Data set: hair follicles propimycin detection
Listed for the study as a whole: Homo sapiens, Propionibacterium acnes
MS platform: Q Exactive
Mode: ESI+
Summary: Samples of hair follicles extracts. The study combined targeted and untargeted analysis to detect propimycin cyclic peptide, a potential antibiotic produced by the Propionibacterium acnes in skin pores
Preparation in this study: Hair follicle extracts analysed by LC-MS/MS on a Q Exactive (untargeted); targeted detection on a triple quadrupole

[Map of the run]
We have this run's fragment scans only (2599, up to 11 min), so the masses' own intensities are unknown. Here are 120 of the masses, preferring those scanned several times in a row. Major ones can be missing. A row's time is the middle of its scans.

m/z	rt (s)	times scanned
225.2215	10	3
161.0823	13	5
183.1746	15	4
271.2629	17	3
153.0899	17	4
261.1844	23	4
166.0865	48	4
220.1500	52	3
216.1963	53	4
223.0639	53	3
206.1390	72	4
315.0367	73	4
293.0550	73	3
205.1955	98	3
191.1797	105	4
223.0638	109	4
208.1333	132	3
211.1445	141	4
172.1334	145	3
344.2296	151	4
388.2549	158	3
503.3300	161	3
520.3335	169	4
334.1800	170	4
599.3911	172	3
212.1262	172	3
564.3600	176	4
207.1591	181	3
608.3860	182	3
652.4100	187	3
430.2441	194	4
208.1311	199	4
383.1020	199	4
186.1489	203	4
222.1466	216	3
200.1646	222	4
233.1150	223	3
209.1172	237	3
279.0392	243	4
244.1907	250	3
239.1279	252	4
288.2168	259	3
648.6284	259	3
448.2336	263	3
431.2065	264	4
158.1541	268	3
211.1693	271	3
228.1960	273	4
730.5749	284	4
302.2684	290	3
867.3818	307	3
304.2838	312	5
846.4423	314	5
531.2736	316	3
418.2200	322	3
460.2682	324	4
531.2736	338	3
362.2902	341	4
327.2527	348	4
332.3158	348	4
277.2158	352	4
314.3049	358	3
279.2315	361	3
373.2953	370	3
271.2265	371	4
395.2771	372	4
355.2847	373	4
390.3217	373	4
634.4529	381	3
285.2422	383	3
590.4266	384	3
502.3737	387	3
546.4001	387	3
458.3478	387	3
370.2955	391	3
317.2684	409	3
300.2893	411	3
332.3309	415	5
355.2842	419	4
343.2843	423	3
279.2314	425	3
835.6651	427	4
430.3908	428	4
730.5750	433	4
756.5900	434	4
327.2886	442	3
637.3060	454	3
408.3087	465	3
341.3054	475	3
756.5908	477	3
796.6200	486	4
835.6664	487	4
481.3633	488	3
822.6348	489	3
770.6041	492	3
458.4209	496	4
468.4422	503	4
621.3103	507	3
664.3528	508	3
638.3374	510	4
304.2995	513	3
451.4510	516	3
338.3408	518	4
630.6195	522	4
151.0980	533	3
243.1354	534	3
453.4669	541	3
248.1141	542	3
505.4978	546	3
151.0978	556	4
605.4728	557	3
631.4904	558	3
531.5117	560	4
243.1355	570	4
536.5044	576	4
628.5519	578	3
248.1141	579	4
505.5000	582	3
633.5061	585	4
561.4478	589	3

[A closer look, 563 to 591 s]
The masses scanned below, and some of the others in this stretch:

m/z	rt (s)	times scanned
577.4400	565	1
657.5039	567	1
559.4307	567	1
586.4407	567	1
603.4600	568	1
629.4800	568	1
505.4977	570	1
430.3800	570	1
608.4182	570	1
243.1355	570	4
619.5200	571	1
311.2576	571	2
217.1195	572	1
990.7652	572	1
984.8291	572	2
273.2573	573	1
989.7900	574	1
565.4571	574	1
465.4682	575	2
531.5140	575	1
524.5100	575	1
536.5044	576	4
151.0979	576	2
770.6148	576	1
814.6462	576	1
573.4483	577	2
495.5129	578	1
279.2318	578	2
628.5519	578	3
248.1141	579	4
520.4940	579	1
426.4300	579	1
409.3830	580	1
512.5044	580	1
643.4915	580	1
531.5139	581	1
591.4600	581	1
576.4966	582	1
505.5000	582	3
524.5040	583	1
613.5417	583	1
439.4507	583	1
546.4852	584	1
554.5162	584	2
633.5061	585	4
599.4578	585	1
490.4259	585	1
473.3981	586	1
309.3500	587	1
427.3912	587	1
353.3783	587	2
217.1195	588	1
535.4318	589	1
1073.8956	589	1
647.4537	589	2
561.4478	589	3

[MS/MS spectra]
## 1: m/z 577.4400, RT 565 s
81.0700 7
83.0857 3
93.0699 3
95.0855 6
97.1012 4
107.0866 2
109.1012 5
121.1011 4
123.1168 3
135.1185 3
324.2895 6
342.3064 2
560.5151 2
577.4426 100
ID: Low-mass fragments fit 109.1012 C8H13+, 97.1012 C7H13+, 95.0855 C7H11+, 93.0699 C7H9+, 83.0857 C6H11+, 81.0700 C6H9+.

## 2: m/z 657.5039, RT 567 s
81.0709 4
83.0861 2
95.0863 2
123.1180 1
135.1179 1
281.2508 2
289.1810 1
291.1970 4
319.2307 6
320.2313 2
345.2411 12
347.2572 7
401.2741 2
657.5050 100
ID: Ion formula probably C39H70NaO6+.
Annotated peaks:
81.0709: C6H9+
83.0861: C6H11+
95.0863: C7H11+
289.1810: C18H25O3+
291.1970: C18H27O3+
657.5050: C39H70NaO6+ (precursor)

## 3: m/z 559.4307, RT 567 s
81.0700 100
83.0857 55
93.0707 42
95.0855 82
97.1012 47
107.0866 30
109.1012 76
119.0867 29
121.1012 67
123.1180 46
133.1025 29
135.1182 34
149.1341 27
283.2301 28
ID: C33H60NaO5+; most likely C33H60O5 as [M+Na]+. No structure assigned. Estimated probability 0.89.
Annotated peaks:
81.0700: C6H9+
83.0857: C6H11+
93.0707: C7H9+
95.0855: C7H11+
97.1012: C7H13+
109.1012: C8H13+

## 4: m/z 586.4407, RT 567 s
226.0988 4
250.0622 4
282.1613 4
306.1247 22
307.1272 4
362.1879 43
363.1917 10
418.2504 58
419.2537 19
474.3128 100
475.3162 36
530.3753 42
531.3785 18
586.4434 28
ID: C36H61NO3P+; most likely C36H60NO3P as [M+H]+. No structure assigned. Estimated probability 0.83.
Chance of each structure for C36H60NO3P [M+H]+:
CCCCN(CCCC)P(=O)(Oc1ccc(C(C)(C)C)cc1C(C)(C)C)Oc1ccc(C(C)(C)C)cc1C(C)(C)C (in silico): 0.11
CC(C)(C)c1cc(C(C)(C)C)c(OP(N)(=O)Oc2c(C(C)(C)C)cc(C(C)(C)C)cc2C(C)(C)C)c(C(C)(C)C)c1 (in silico): 0.03
something else: 0.86
Annotated peaks:
306.1247: C16H21NO3P+
362.1879: C20H29NO3P+
418.2504: C24H37NO3P+
474.3128: C28H45NO3P+
530.3753: C32H53NO3P+
586.4434: C36H61NO3P+ (precursor)

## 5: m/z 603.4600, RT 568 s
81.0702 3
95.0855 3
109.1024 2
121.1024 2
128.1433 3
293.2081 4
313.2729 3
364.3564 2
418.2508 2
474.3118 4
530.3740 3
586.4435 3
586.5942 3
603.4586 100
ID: Ion formula probably C35H64NaO6+.

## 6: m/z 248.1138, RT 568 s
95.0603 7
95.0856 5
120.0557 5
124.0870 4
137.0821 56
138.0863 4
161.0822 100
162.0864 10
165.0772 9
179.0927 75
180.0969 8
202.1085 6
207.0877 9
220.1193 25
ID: Ion formula probably C11H14N5O2+. Estimated probability 0.61.
Annotated peaks:
95.0603: C5H7N2+
95.0856: C7H11+
120.0557: C6H6N3+
137.0821: C6H9N4+
161.0822: C8H9N4+
165.0772: C7H9N4O+
179.0927: C8H11N4O+
202.1085: C10H12N5+
207.0877: C9H11N4O2+
220.1193: C10H14N5O+

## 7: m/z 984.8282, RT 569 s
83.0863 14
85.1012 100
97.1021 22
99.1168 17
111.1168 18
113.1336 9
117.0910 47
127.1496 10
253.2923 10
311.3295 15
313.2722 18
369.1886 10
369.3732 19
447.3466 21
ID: C54H114NO13+; most likely C54H110O13 as [M+NH4]+. No structure assigned. Estimated probability 0.81.
Chance of each structure for C54H110O13 [M+NH4]+:
CCCCCCCCCCCCCCCCCCOCC(C)OCC(C)OCC(C)OCC(C)OCC(C)OCC(C)OCC(C)OCC(C)OCC(C)OCC(C)OCC(C)OCC(C)O (in silico): 0.16
something else: 0.84
Annotated peaks:
83.0863: C6H11+
85.1012: C6H13+
97.1021: C7H13+
99.1168: C7H15+
111.1168: C8H15+
117.0910: C6H13O2+
311.3295: C21H43O+
313.2722: C19H37O3+
369.1886: C19H29O7+
369.3732: C24H49O2+
447.3466: C28H47O4+

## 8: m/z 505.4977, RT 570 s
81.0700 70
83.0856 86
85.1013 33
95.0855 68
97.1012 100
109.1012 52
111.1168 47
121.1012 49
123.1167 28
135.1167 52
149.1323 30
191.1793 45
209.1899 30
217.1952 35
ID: C34H65O2+; most likely C34H64O2 as [M+H]+. No structure assigned. Estimated probability 0.80. Likely class: Fatty Acyls.
Annotated peaks:
81.0700: C6H9+
83.0856: C6H11+
85.1013: C6H13+
95.0855: C7H11+
97.1012: C7H13+
109.1012: C8H13+
111.1168: C8H15+
149.1323: C11H17+
191.1793: C14H23+
209.1899: C14H25O+
217.1952: C16H25+

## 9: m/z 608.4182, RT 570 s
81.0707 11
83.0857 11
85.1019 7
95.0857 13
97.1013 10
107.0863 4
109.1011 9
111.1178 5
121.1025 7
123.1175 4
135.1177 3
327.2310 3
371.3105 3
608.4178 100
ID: Elutes with scan 4, and together they fit one molecule, C36H60NO3P, as [M+H]+ there and [M+Na]+ here. Going by this scan only: Low-mass fragments fit 111.1178 C8H15+, 109.1011 C8H13+, 107.0863 C8H11+, 97.1013 C7H13+, 95.0857 C7H11+, 85.1019 C6H13+, 83.0857 C6H11+, 81.0707 C6H9+.

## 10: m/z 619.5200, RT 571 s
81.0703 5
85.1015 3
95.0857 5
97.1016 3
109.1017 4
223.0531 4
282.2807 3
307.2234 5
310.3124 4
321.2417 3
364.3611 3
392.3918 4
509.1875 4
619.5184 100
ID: Low-mass fragments fit 109.1017 C8H13+, 97.1016 C7H13+, 95.0857 C7H11+, 85.1015 C6H13+, 81.0703 C6H9+.

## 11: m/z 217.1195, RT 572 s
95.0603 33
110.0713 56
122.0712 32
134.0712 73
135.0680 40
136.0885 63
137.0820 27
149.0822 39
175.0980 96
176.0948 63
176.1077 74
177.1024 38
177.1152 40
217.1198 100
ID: Ion formula probably C10H13N6+. This scan alone may not settle the call. Estimated probability 0.71.
Annotated peaks:
95.0603: C5H7N2+
110.0713: C5H8N3+
122.0712: C6H8N3+
134.0712: C7H8N3+
137.0820: C6H9N4+
149.0822: C7H9N4+
175.0980: C9H11N4+
217.1198: C10H13N6+ (precursor)

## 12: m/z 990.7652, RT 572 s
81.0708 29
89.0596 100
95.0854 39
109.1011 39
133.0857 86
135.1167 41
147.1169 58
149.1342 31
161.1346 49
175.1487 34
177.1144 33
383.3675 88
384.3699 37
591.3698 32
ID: Low-mass fragments fit 147.1169 C11H15+, 109.1011 C8H13+, 95.0854 C7H11+, 89.0596 C4H9O2+, 81.0708 C6H9+. Often a marker: 89.0596 (polyethylene glycol unit); isomers are possible.

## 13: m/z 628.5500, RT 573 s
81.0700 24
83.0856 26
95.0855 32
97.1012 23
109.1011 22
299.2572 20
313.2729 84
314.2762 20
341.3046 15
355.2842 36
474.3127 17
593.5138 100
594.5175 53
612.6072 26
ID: Ion formula probably C37H74NO6+.
Annotated peaks:
81.0700: C6H9+
83.0856: C6H11+
95.0855: C7H11+
97.1012: C7H13+
109.1011: C8H13+
299.2572: C18H35O3+
313.2729: C19H37O3+
341.3046: C21H41O3+
355.2842: C21H39O4+
593.5138: C37H69O5+

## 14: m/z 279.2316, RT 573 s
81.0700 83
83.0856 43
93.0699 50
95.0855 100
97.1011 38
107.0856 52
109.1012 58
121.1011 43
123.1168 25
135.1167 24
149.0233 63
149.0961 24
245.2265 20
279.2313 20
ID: Ion formula C18H31O2+; adduct and structure open. Estimated probability 1.00.
Annotated peaks:
81.0700: C6H9+
83.0856: C6H11+
93.0699: C7H9+
95.0855: C7H11+
97.1011: C7H13+
107.0856: C8H11+
109.1012: C8H13+
149.0961: C10H13O+
279.2313: C18H31O2+ (precursor)

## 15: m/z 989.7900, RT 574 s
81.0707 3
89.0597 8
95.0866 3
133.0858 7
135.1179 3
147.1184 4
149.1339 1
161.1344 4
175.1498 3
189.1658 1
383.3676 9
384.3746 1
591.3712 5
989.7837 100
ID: Appears at about the same time as scan 7, and together they fit one molecule, C54H110O13, as [M+NH4]+ there and [M+Na]+ here. The ion is then C54H110NaO13+.
Annotated peaks:
81.0707: C6H9+
95.0866: C7H11+
383.3676: C28H47+
591.3712: C28H56NaO11+
989.7837: C54H110NaO13+ (precursor)

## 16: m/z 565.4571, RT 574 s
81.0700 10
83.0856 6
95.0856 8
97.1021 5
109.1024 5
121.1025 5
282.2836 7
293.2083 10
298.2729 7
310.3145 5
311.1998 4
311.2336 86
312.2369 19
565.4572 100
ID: Low-mass fragments fit 97.1021 C7H13+, 95.0856 C7H11+, 83.0856 C6H11+, 81.0700 C6H9+.

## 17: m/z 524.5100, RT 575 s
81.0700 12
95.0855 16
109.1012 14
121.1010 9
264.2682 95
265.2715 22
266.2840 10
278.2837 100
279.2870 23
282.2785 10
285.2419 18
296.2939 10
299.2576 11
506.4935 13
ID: Low-mass fragments fit 109.1012 C8H13+, 95.0855 C7H11+, 81.0700 C6H9+.

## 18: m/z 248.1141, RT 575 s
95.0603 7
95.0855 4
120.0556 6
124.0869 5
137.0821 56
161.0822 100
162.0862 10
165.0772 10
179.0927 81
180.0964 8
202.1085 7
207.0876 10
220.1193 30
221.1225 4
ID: Ion formula probably C11H14N5O2+. Estimated probability 0.61.
Annotated peaks:
95.0603: C5H7N2+
95.0855: C7H11+
120.0556: C6H6N3+
124.0869: C6H10N3+
137.0821: C6H9N4+
161.0822: C8H9N4+
165.0772: C7H9N4O+
179.0927: C8H11N4O+
202.1085: C10H12N5+
207.0876: C9H11N4O2+
220.1193: C10H14N5O+

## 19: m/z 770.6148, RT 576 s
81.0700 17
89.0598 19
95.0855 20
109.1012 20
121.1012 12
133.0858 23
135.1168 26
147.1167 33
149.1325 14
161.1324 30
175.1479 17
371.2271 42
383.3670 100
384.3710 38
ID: Low-mass fragments fit 161.1324 C12H17+, 149.1325 C11H17+, 147.1167 C11H15+, 109.1012 C8H13+, 95.0855 C7H11+, 89.0598 C4H9O2+, 81.0700 C6H9+. Often a marker: 89.0598 (polyethylene glycol unit); isomers are possible.

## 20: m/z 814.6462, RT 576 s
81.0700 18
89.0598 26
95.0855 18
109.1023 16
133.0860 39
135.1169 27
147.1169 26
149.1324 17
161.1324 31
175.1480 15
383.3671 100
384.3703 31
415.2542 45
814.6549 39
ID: Low-mass fragments fit 161.1324 C12H17+, 149.1324 C11H17+, 147.1169 C11H15+, 95.0855 C7H11+, 89.0598 C4H9O2+, 81.0700 C6H9+. Often a marker: 89.0598 (polyethylene glycol unit); isomers are possible.

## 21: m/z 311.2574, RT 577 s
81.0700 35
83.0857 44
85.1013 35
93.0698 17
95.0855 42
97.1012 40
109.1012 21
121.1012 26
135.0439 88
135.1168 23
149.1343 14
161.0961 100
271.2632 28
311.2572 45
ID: Ion formula C19H35O3+; adduct and structure open. Estimated probability 0.95.
Annotated peaks:
81.0700: C6H9+
83.0857: C6H11+
85.1013: C6H13+
93.0698: C7H9+
95.0855: C7H11+
97.1012: C7H13+
109.1012: C8H13+
161.0961: C11H13O+
311.2572: C19H35O3+ (precursor)

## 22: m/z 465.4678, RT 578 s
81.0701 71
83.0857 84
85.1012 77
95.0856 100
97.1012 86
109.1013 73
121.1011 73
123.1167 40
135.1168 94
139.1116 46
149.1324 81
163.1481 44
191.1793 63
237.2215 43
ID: Tentative formulas, best first: C31H61O2+ 0.64. Assuming C31H61O2+: assigned product ions: 237.2215 C16H29O+, 191.1793 C14H23+, 163.1481 C12H19+, 149.1324 C11H17+, 139.1116 C9H15O+, 109.1013 C8H13+, 97.1012 C7H13+, 95.0856 C7H11+, 85.1012 C6H13+, 83.0857 C6H11+, 81.0701 C6H9+.

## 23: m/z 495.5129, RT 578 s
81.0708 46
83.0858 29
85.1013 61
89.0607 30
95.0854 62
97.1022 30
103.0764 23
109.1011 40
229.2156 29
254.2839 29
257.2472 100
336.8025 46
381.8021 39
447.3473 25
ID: Tentative formulas, best first: C33H67O2+ 0.60. The first would be C33H66O2 as [M+H]+. Assuming C33H67O2+: peaks explained: 257.2472 C16H33O2+, 229.2156 C14H29O2+, 109.1011 C8H13+, 103.0764 C5H11O2+, 97.1022 C7H13+, 95.0854 C7H11+, 85.1013 C6H13+, 83.0858 C6H11+, 81.0708 C6H9+.

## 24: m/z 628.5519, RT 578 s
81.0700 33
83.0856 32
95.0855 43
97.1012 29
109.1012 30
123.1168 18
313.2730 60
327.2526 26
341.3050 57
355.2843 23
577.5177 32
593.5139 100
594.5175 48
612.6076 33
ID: C37H74NO6+; most likely C37H70O6 as [M+NH4]+. No structure assigned. Estimated probability 0.96.
Annotated peaks:
81.0700: C6H9+
83.0856: C6H11+
95.0855: C7H11+
97.1012: C7H13+
109.1012: C8H13+
313.2730: C19H37O3+
327.2526: C19H35O4+
341.3050: C21H41O3+
355.2843: C21H39O4+
593.5139: C37H69O5+

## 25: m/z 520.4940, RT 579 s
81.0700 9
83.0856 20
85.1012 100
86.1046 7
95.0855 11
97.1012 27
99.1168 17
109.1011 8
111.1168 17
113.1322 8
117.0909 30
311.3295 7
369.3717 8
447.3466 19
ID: Low-mass fragments fit 113.1322 C8H17+, 111.1168 C8H15+, 109.1011 C8H13+, 99.1168 C7H15+, 97.1012 C7H13+, 95.0855 C7H11+, 85.1012 C6H13+, 83.0856 C6H11+, 81.0700 C6H9+.

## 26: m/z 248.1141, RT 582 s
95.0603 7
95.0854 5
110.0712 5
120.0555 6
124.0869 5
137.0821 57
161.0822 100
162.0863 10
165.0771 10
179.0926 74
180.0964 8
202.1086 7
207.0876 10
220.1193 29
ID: Ion formula probably C11H14N5O2+. Estimated probability 0.61.
Annotated peaks:
95.0603: C5H7N2+
95.0854: C7H11+
110.0712: C5H8N3+
120.0555: C6H6N3+
124.0869: C6H10N3+
137.0821: C6H9N4+
161.0822: C8H9N4+
165.0771: C7H9N4O+
179.0926: C8H11N4O+
202.1086: C10H12N5+
207.0876: C9H11N4O2+
220.1193: C10H14N5O+

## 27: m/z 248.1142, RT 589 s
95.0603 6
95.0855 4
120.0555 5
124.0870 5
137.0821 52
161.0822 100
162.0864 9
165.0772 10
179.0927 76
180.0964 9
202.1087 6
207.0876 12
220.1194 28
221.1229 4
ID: Ion formula probably C11H14N5O2+. Estimated probability 0.61.
Annotated peaks:
95.0603: C5H7N2+
95.0855: C7H11+
120.0555: C6H6N3+
124.0870: C6H10N3+
137.0821: C6H9N4+
161.0822: C8H9N4+
165.0772: C7H9N4O+
179.0927: C8H11N4O+
202.1087: C10H12N5+
207.0876: C9H11N4O2+
220.1194: C10H14N5O+

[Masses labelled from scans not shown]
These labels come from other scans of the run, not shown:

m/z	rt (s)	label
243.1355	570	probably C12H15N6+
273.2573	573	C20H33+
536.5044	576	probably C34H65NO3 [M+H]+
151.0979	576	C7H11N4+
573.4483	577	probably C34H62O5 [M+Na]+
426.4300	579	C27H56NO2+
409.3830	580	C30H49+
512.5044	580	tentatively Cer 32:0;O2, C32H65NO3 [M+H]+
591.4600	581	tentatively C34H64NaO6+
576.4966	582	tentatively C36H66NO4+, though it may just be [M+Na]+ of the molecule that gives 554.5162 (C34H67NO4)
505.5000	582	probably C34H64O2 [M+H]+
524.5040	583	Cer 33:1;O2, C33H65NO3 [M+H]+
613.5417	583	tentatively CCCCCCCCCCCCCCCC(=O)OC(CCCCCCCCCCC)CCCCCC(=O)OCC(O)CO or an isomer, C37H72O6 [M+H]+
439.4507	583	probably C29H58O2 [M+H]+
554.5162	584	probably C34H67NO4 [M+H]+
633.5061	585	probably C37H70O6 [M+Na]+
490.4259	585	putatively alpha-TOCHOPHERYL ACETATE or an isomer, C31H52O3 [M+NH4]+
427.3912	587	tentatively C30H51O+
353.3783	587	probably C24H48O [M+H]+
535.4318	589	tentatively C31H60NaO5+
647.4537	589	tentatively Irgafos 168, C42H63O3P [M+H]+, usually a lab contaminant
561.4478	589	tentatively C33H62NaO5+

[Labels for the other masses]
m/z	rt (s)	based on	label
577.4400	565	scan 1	unknown
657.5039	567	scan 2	tentatively C39H70NaO6+
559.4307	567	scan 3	probably C33H60O5 [M+Na]+
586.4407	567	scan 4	probably C36H60NO3P [M+H]+
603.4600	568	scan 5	tentatively C35H64NaO6+
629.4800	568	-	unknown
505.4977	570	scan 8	probably C34H64O2 [M+H]+
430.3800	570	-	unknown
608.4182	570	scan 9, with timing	probably [M+Na]+ of the molecule that gives 586.4407 (C36H60NO3P)
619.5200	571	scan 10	unknown
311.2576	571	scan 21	C19H35O3+
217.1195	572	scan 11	tentatively C10H13N6+
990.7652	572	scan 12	unknown
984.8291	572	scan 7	probably C54H110O13 [M+NH4]+
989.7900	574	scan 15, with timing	probably [M+Na]+ of the molecule that gives 984.8291 (C54H110O13)
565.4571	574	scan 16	unknown
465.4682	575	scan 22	unknown
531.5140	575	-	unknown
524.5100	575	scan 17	unknown
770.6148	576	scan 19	unknown
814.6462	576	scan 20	unknown
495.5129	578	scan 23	unknown
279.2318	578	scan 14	C18H31O2+
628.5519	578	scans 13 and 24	probably C37H70O6 [M+NH4]+
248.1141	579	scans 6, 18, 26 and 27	tentatively C11H14N5O2+
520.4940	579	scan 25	unknown
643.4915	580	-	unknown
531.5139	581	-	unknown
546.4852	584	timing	probably [M+Na]+ of the molecule that gives 524.5040 (Cer 33:1;O2)
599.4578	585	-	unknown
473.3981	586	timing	probably [M+H]+ of the molecule that gives 490.4259 (putatively alpha-TOCHOPHERYL ACETATE or an isomer)
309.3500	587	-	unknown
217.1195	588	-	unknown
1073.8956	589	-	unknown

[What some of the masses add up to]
- At 567 s, 2 masses probably come from one molecule, C36H60NO3P: 586.4407 [M+H]+ and 608.4182 [M+Na]+.
- At 572 s, 2 masses probably come from one molecule, C54H110O13: 984.8291 [M+NH4]+ and 989.7900 [M+Na]+.
- At 583 s, 2 masses probably come from one molecule, Cer 33:1;O2 (C33H65NO3): 524.5040 [M+H]+ and 546.4852 [M+Na]+.
- At 585 s, 2 masses probably come from one molecule, putatively alpha-TOCHOPHERYL ACETATE or an isomer (C31H52O3): 490.4259 [M+NH4]+ and 473.3981 [M+H]+.